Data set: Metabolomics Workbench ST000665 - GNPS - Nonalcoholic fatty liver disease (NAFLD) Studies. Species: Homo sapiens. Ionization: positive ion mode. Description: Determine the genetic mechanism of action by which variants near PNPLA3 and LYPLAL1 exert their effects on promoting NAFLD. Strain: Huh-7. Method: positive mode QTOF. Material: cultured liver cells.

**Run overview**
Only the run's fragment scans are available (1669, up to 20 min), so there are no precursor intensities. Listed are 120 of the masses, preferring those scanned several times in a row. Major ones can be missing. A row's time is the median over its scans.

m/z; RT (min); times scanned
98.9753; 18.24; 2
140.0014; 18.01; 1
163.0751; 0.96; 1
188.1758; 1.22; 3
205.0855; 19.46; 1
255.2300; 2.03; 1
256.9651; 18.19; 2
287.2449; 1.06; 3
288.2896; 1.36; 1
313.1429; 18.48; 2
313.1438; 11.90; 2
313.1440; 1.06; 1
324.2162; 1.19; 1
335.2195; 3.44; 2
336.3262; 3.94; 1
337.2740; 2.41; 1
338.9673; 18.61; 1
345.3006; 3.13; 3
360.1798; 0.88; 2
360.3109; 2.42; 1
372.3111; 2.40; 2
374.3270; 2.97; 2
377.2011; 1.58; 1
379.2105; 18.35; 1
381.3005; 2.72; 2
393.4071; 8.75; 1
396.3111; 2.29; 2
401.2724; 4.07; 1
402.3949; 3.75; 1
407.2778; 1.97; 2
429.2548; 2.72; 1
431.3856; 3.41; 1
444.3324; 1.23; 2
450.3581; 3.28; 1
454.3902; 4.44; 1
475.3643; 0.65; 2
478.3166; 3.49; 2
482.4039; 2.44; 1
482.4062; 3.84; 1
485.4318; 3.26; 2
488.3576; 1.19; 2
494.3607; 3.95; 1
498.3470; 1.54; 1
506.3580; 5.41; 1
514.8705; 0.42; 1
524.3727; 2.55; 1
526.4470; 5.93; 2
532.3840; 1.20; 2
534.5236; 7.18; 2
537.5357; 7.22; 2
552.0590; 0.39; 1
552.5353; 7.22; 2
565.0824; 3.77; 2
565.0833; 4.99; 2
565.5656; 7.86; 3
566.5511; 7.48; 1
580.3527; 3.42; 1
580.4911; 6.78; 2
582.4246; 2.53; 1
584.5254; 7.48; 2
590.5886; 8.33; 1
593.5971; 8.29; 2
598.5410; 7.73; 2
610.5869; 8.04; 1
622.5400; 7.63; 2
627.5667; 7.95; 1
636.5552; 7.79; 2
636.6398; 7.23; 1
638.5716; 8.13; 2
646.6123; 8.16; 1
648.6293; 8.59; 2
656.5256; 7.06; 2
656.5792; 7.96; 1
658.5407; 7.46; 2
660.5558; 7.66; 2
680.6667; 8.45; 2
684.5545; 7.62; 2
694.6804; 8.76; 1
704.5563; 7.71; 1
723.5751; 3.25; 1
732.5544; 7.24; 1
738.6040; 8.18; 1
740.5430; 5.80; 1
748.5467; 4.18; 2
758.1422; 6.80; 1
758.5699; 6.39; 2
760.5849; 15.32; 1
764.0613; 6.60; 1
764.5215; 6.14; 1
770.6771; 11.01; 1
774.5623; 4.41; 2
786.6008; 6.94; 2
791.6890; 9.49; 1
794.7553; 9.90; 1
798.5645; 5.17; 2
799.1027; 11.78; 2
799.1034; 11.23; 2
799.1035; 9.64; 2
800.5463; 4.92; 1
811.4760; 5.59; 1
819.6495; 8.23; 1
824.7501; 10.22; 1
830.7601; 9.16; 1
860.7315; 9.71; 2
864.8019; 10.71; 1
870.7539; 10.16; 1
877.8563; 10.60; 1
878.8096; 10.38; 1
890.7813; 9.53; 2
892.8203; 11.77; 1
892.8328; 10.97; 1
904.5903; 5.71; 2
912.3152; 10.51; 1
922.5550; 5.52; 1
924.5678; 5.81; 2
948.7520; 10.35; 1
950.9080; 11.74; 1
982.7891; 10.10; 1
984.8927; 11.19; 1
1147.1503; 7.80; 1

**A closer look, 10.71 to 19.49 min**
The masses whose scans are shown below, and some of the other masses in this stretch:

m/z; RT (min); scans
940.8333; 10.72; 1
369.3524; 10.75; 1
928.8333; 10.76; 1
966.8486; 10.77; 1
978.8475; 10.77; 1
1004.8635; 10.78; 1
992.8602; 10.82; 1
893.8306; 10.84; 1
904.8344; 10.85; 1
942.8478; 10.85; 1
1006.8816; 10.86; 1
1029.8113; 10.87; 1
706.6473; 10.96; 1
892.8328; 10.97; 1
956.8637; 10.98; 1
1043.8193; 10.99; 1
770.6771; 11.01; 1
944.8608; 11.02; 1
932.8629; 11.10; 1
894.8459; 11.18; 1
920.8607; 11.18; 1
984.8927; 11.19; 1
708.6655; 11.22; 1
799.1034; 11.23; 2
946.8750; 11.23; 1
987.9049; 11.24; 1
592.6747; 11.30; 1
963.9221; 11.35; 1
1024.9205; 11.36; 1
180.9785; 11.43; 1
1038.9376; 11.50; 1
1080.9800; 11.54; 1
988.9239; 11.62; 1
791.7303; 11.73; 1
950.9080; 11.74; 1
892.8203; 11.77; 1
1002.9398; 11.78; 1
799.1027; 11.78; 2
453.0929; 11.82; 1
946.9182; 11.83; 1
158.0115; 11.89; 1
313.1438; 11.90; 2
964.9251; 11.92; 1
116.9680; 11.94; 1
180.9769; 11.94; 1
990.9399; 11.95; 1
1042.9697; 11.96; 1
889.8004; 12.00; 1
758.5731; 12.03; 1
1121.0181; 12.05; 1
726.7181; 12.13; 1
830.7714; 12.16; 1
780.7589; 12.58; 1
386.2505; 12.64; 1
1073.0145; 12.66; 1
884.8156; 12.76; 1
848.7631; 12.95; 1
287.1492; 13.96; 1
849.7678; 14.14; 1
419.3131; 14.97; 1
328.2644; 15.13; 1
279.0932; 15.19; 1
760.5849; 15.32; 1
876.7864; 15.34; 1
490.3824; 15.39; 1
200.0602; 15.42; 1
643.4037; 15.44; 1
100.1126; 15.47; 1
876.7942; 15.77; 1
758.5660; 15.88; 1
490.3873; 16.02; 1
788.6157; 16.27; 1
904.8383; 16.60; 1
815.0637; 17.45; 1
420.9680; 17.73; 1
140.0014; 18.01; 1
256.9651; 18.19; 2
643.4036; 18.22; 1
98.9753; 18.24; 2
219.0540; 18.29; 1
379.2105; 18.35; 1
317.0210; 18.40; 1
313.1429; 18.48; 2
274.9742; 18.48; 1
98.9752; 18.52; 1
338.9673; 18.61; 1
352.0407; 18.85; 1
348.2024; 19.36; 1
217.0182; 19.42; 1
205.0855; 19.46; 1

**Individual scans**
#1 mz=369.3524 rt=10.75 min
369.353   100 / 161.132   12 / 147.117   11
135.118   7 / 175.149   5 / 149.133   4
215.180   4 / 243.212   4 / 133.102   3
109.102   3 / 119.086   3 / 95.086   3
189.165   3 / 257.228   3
The ion is C27H45+. (p = 1.00). Likely class: Steroids and steroid derivatives.
Peak formulas, by exact mass: 95.086 C7H11+; 109.102 C8H13+; 119.086 C9H11+; 133.102 C10H13+; 135.118 C10H15+; 147.117 C11H15+; 149.133 C11H17+; 161.132 C12H17+; 175.149 C13H19+; 189.165 C14H21+; 215.180 C16H23+; 243.212 C18H27+; 369.353 C27H45+ (precursor)

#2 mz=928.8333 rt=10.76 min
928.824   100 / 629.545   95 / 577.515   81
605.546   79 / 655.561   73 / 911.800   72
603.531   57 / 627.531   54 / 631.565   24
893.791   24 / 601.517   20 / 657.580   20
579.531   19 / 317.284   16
Level 4: C59H110NO6+.
Peak formulas, by exact mass: 317.284 C22H37O+; 631.565 C41H75O4+; 657.580 C43H77O4+; 928.824 C59H110NO6+ (precursor)

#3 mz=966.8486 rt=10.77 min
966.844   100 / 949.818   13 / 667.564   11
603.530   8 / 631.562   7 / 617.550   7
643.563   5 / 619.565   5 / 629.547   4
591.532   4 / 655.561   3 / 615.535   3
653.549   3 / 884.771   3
The ion is C62H112NO6+. A better scan would help confirm this.

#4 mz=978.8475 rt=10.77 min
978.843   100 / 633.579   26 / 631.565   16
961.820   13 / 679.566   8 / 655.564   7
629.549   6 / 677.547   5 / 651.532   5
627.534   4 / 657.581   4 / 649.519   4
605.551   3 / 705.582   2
[M+NH4]+ of TG 60:7, C63H108O6 (rule-based lipid annotation).
Peak formulas, by exact mass: 605.551 C39H73O4+; 627.534 C41H71O4+; 629.549 C41H73O4+; 631.565 C41H75O4+; 649.519 C43H69O4+; 651.532 C43H71O4+; 655.564 C43H75O4+; 657.581 C43H77O4+; 679.566 C45H75O4+; 705.582 C47H77O4+; 961.820 C63H109O6+ (loss of NH3); 978.843 C63H112NO6+ (precursor)

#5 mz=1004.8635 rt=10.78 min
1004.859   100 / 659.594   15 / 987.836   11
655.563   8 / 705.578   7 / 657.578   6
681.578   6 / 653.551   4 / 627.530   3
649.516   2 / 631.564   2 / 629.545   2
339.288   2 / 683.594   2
[M+NH4]+ of TG 62:8, C65H110O6 (rule-based lipid annotation).
Peak formulas, by exact mass: 339.288 C21H39O3+; 631.564 C41H75O4+; 653.551 C43H73O4+; 987.836 C65H111O6+ (loss of NH3); 1004.859 C65H114NO6+ (precursor)

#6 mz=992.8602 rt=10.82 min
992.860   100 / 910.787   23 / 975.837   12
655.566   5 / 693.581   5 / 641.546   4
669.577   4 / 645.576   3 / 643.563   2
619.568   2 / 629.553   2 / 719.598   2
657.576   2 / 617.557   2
The ion is C64H114NO6+. (p = 0.95). Likely class: Glycerolipids.
Peak formulas, by exact mass: 619.568 C40H75O4+; 629.553 C41H73O4+; 655.566 C43H75O4+; 693.581 C46H77O4+; 719.598 C48H79O4+; 910.787 C58H104NO6+ (loss of C6H10); 975.837 C64H111O6+ (loss of NH3); 992.860 C64H114NO6+ (precursor)

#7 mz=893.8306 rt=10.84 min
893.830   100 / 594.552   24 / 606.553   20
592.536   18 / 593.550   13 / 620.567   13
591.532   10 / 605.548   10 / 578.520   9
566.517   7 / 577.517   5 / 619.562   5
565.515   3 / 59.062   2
Ion formula probably C56H110NO6+. The selected precursor is its M+1 isotope peak.

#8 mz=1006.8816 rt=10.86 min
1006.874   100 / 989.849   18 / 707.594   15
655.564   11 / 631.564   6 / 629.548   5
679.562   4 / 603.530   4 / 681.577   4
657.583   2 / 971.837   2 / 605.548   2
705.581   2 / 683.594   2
Level 3: TG 62:7 | C65H112O6 | [M+NH4]+. Only the total of carbons and double bonds is known.
Peak formulas, by exact mass: 629.548 C41H73O4+; 631.564 C41H75O4+; 655.564 C43H75O4+; 657.583 C43H77O4+; 705.581 C47H77O4+; 989.849 C65H113O6+ (loss of NH3); 1006.874 C65H116NO6+ (precursor)

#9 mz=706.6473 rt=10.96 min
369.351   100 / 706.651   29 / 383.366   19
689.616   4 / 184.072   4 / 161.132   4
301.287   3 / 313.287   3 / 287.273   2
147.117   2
[M+NH4]+ of CE 21:3, C48H80O2 (rule-based lipid annotation). The chain is known only by its carbons and double bonds.
Peak formulas, by exact mass: 369.351 C27H45+; 383.366 C28H47+; 706.651 C48H84NO2+ (precursor)

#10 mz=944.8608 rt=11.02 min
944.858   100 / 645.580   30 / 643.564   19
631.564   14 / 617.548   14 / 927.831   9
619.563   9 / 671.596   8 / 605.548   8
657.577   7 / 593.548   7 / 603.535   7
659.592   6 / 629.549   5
The ion is best explained as C60H114NO6+.
Peak formulas, by exact mass: 603.535 C39H71O4+; 605.548 C39H73O4+; 617.548 C40H73O4+; 629.549 C41H73O4+; 631.564 C41H75O4+; 643.564 C42H75O4+; 645.580 C42H77O4+; 671.596 C44H79O4+; 944.858 C60H114NO6+ (precursor)

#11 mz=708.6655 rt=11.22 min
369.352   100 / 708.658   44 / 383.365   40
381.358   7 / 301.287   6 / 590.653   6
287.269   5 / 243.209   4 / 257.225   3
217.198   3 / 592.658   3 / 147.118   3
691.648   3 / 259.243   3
cholesteryl ester; CE 21:2; C48H82O2; [M+NH4]+.
Peak formulas, by exact mass: 369.352 C27H45+; 708.658 C48H86NO2+ (precursor)

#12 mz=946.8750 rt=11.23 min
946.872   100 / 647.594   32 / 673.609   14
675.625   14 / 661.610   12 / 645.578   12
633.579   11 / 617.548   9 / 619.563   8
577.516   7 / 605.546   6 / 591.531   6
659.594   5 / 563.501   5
Ion formula probably C60H114NO6+. The selected precursor is its M+2 isotope peak.

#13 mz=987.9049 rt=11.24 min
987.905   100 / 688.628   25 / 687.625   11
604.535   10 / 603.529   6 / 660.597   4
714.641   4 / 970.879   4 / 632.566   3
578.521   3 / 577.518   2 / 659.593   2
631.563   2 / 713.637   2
Ion formula probably C62H119N2O6+. This ion alone may not settle the call. (p = 0.87).
Peak formulas, by exact mass: 603.529 C34H71N2O6+; 631.563 C36H75N2O6+; 659.593 C38H79N2O6+; 660.597 C42H78NO4+; 687.625 C40H83N2O6+; 688.628 C44H82NO4+; 713.637 C42H85N2O6+; 714.641 C46H84NO4+; 970.879 C62H116NO6+ (loss of NH3); 987.905 C62H119N2O6+ (precursor)

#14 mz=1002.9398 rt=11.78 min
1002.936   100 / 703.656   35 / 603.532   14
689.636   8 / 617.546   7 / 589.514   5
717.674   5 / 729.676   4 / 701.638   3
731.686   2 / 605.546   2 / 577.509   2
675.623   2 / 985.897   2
Level 4: C64H124NO6+.
Peak formulas, by exact mass: 689.636 C44H83NO4+•; 717.674 C47H89O4+; 729.676 C48H89O4+; 1002.936 C64H124NO6+ (precursor)

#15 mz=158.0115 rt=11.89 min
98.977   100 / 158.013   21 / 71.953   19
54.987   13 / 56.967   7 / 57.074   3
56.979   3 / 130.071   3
Likely inorganic or metal-containing ion. (p = 0.80)

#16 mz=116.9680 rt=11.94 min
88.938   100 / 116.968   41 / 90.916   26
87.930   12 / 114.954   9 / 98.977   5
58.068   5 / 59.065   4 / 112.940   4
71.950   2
Likely inorganic or metal-containing ion. (p = 0.80)

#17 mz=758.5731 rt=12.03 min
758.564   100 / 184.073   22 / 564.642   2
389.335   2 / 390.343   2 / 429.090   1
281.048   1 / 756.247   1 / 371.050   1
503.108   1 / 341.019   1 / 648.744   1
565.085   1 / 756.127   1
Lipid: PC 34:2 (C42H80NO8P, [M+H]+). Only the total of carbons and double bonds is known.
Peak formulas, by exact mass: 184.073 C5H15NO4P+; 758.564 C42H81NO8P+ (precursor)

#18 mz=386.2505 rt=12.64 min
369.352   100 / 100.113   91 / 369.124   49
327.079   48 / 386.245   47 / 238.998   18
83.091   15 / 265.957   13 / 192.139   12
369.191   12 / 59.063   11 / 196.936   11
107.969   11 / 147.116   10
Fragments with one fitting formula: 147.116 C11H15+.

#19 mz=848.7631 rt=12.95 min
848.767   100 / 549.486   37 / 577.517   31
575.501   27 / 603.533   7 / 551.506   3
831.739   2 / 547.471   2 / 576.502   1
Ion C53H102NO6+, likely [M+NH4]+ of C53H98O6; structure open. (p = 0.94). Likely class: Glycerolipids.
Peak formulas, by exact mass: 547.471 C35H63O4+; 549.486 C35H65O4+; 551.506 C35H67O4+; 575.501 C37H67O4+; 577.517 C37H69O4+; 603.533 C39H71O4+; 848.767 C53H102NO6+ (precursor)

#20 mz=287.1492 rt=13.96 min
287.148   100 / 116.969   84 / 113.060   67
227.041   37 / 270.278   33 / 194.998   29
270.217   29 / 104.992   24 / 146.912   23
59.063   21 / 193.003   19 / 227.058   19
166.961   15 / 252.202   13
Ion formula probably C14H23O6+. The call may need more than this one scan.

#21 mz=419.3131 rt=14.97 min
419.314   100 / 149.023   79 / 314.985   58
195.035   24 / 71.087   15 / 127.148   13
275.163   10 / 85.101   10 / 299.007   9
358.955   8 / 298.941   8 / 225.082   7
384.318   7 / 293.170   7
Fragments with one fitting formula: 127.148 C9H19+, 85.101 C6H13+, 71.087 C5H11+.

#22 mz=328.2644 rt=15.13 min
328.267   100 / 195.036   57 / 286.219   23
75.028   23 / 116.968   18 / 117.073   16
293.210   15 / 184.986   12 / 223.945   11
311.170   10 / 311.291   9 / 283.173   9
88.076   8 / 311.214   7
Losses from the precursor: C3H6 to 286.219. Fragments with one fitting formula: 88.076 C4H10NO+.

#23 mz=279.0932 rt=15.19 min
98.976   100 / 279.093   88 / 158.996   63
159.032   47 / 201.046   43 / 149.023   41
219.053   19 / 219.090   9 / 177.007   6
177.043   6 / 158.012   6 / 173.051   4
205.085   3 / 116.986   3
The ion is C18H16OP+. Much of the strong signal is not assigned to this ion.

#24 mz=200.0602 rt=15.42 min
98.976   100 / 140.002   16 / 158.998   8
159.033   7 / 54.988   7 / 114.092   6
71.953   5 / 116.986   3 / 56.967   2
Likely calcium adduct ion: CaC7H14NO3+. (p = 0.58)

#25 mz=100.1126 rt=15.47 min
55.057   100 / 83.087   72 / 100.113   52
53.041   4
The ion is C6H14N+.

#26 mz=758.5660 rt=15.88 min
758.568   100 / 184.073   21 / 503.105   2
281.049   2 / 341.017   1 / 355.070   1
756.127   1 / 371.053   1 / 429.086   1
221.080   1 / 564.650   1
Level 3: PC 34:2 | C42H80NO8P | [M+H]+.
Peak formulas, by exact mass: 184.073 C5H15NO4P+; 758.568 C42H81NO8P+ (precursor)

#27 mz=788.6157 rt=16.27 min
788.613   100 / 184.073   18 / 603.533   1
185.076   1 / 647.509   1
Lipid PC 36:1 (C44H86NO8P, [M+H]+); chains and positions are not fixed. (p = 0.92).
Peak formulas, by exact mass: 184.073 C5H15NO4P+; 603.533 C39H71O4+; 788.613 C44H87NO8P+ (precursor)

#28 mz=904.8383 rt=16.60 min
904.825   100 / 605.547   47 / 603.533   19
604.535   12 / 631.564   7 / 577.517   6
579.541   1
Lipid TG 54:2 (C57H106O6, [M+NH4]+), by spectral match. Compound class: triacylglycerol.
Peak formulas, by exact mass: 577.517 C37H69O4+; 603.533 C39H71O4+; 631.564 C41H75O4+; 904.825 C57H110NO6+ (precursor)

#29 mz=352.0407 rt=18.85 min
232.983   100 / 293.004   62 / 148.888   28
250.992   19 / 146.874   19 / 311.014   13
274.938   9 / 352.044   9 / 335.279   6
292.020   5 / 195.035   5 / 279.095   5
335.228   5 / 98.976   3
Tentative formulas, best first: C16H15ClNO4S+ 0.12.

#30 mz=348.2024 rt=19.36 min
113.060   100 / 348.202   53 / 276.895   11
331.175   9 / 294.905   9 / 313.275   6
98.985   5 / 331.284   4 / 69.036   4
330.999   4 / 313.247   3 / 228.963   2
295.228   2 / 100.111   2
Ion C16H30NO7+, likely [M+NH4]+ of C16H26O7; structure open. (p = 0.91).
Chance of each structure for C16H26O7 [M+NH4]+: Tetraethylene glycol dimethacrylate, C=C(C)C(=O)OCCOCCOCCOCCOC(=O)C(=C)C 0.60; something else 0.40
Peak formulas, by exact mass: 113.060 C6H9O2+; 331.175 C16H27O7+ (loss of NH3); 348.202 C16H30NO7+ (precursor)

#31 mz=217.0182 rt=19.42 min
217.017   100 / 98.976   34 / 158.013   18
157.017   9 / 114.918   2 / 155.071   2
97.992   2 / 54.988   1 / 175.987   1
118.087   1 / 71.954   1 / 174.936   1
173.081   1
Likely iron adduct ion: FeC10H11NO+. (p = 0.55)

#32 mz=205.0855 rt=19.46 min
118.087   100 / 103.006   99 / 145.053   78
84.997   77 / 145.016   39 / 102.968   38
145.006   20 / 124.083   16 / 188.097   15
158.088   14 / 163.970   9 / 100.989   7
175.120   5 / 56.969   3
Likely calcium adduct ion: CaC6H17N2O3+. (p = 0.74)

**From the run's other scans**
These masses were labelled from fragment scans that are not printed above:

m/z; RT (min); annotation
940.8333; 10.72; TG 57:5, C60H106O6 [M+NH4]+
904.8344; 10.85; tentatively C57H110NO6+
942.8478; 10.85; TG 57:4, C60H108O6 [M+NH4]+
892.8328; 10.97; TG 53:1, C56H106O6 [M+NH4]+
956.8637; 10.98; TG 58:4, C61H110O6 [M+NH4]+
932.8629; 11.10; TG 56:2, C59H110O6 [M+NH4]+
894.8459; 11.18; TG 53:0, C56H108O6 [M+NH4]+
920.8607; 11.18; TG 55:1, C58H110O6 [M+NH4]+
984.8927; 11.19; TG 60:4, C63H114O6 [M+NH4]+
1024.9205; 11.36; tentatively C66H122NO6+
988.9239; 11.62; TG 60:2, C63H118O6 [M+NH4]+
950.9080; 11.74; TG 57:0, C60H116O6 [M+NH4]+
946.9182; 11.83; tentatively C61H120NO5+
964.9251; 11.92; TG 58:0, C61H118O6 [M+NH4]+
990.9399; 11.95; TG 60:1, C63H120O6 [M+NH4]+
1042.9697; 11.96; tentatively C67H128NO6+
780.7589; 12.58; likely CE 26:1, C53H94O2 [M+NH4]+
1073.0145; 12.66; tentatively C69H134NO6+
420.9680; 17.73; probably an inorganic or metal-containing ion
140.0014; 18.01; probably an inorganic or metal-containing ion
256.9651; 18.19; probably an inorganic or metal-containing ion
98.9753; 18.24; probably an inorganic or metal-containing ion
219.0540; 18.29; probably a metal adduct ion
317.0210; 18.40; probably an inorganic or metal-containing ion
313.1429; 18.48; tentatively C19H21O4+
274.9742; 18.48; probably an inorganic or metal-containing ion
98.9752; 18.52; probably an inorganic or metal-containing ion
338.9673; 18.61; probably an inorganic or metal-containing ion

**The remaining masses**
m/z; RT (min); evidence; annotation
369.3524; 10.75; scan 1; C27H45+
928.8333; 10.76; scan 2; C59H110NO6+
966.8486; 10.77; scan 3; probably C62H112NO6+
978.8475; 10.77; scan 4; TG 60:7, C63H108O6 [M+NH4]+
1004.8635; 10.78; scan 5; TG 62:8, C65H110O6 [M+NH4]+
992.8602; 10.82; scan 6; C64H114NO6+
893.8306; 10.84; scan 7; perhaps an isotope peak of C56H110NO6+
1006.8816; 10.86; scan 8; TG 62:7, C65H112O6 [M+NH4]+
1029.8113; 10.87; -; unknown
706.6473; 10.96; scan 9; CE 21:3, C48H80O2 [M+NH4]+
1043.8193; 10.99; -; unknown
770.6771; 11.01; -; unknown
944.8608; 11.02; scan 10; C60H114NO6+
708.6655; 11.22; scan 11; CE 21:2, C48H82O2 [M+NH4]+
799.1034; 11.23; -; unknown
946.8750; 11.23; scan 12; perhaps an isotope peak of C60H114NO6+
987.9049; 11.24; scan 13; tentatively C62H119N2O6+
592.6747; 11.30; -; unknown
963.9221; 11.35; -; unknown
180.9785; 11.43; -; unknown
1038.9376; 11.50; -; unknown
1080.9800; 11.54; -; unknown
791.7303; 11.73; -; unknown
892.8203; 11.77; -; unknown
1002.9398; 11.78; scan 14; C64H124NO6+
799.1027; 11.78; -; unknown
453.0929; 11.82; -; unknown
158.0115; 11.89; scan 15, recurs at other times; probably an inorganic or metal-containing ion (perhaps background, or a peak's tail)
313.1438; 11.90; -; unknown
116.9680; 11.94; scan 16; probably an inorganic or metal-containing ion
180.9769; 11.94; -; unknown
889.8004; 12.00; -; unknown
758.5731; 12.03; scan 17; PC 34:2, C42H80NO8P [M+H]+
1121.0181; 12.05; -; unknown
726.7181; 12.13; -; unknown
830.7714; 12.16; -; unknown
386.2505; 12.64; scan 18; unknown
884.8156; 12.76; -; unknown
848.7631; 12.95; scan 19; probably C53H98O6 [M+NH4]+
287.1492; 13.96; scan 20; tentatively C14H23O6+
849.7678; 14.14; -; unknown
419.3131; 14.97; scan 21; unknown
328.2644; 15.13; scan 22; unknown
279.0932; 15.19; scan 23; probably C18H16OP+ (the spectrum may be mixed)
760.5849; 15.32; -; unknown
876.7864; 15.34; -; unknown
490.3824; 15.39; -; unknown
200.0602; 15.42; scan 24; probably a calcium adduct ion
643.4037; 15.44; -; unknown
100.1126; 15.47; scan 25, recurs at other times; probably C6H14N+ (perhaps background, or a peak's tail)
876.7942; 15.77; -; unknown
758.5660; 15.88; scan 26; PC 34:2, C42H80NO8P [M+H]+
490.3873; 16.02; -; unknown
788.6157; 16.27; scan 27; PC 36:1, C44H86NO8P [M+H]+
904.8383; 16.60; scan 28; putatively TG 54:2, C57H106O6 [M+NH4]+
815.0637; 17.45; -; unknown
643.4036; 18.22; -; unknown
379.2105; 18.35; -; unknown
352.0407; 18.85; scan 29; unknown
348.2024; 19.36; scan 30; probably C16H26O7 [M+NH4]+
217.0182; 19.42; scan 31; probably an iron adduct ion
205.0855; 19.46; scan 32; probably a calcium adduct ion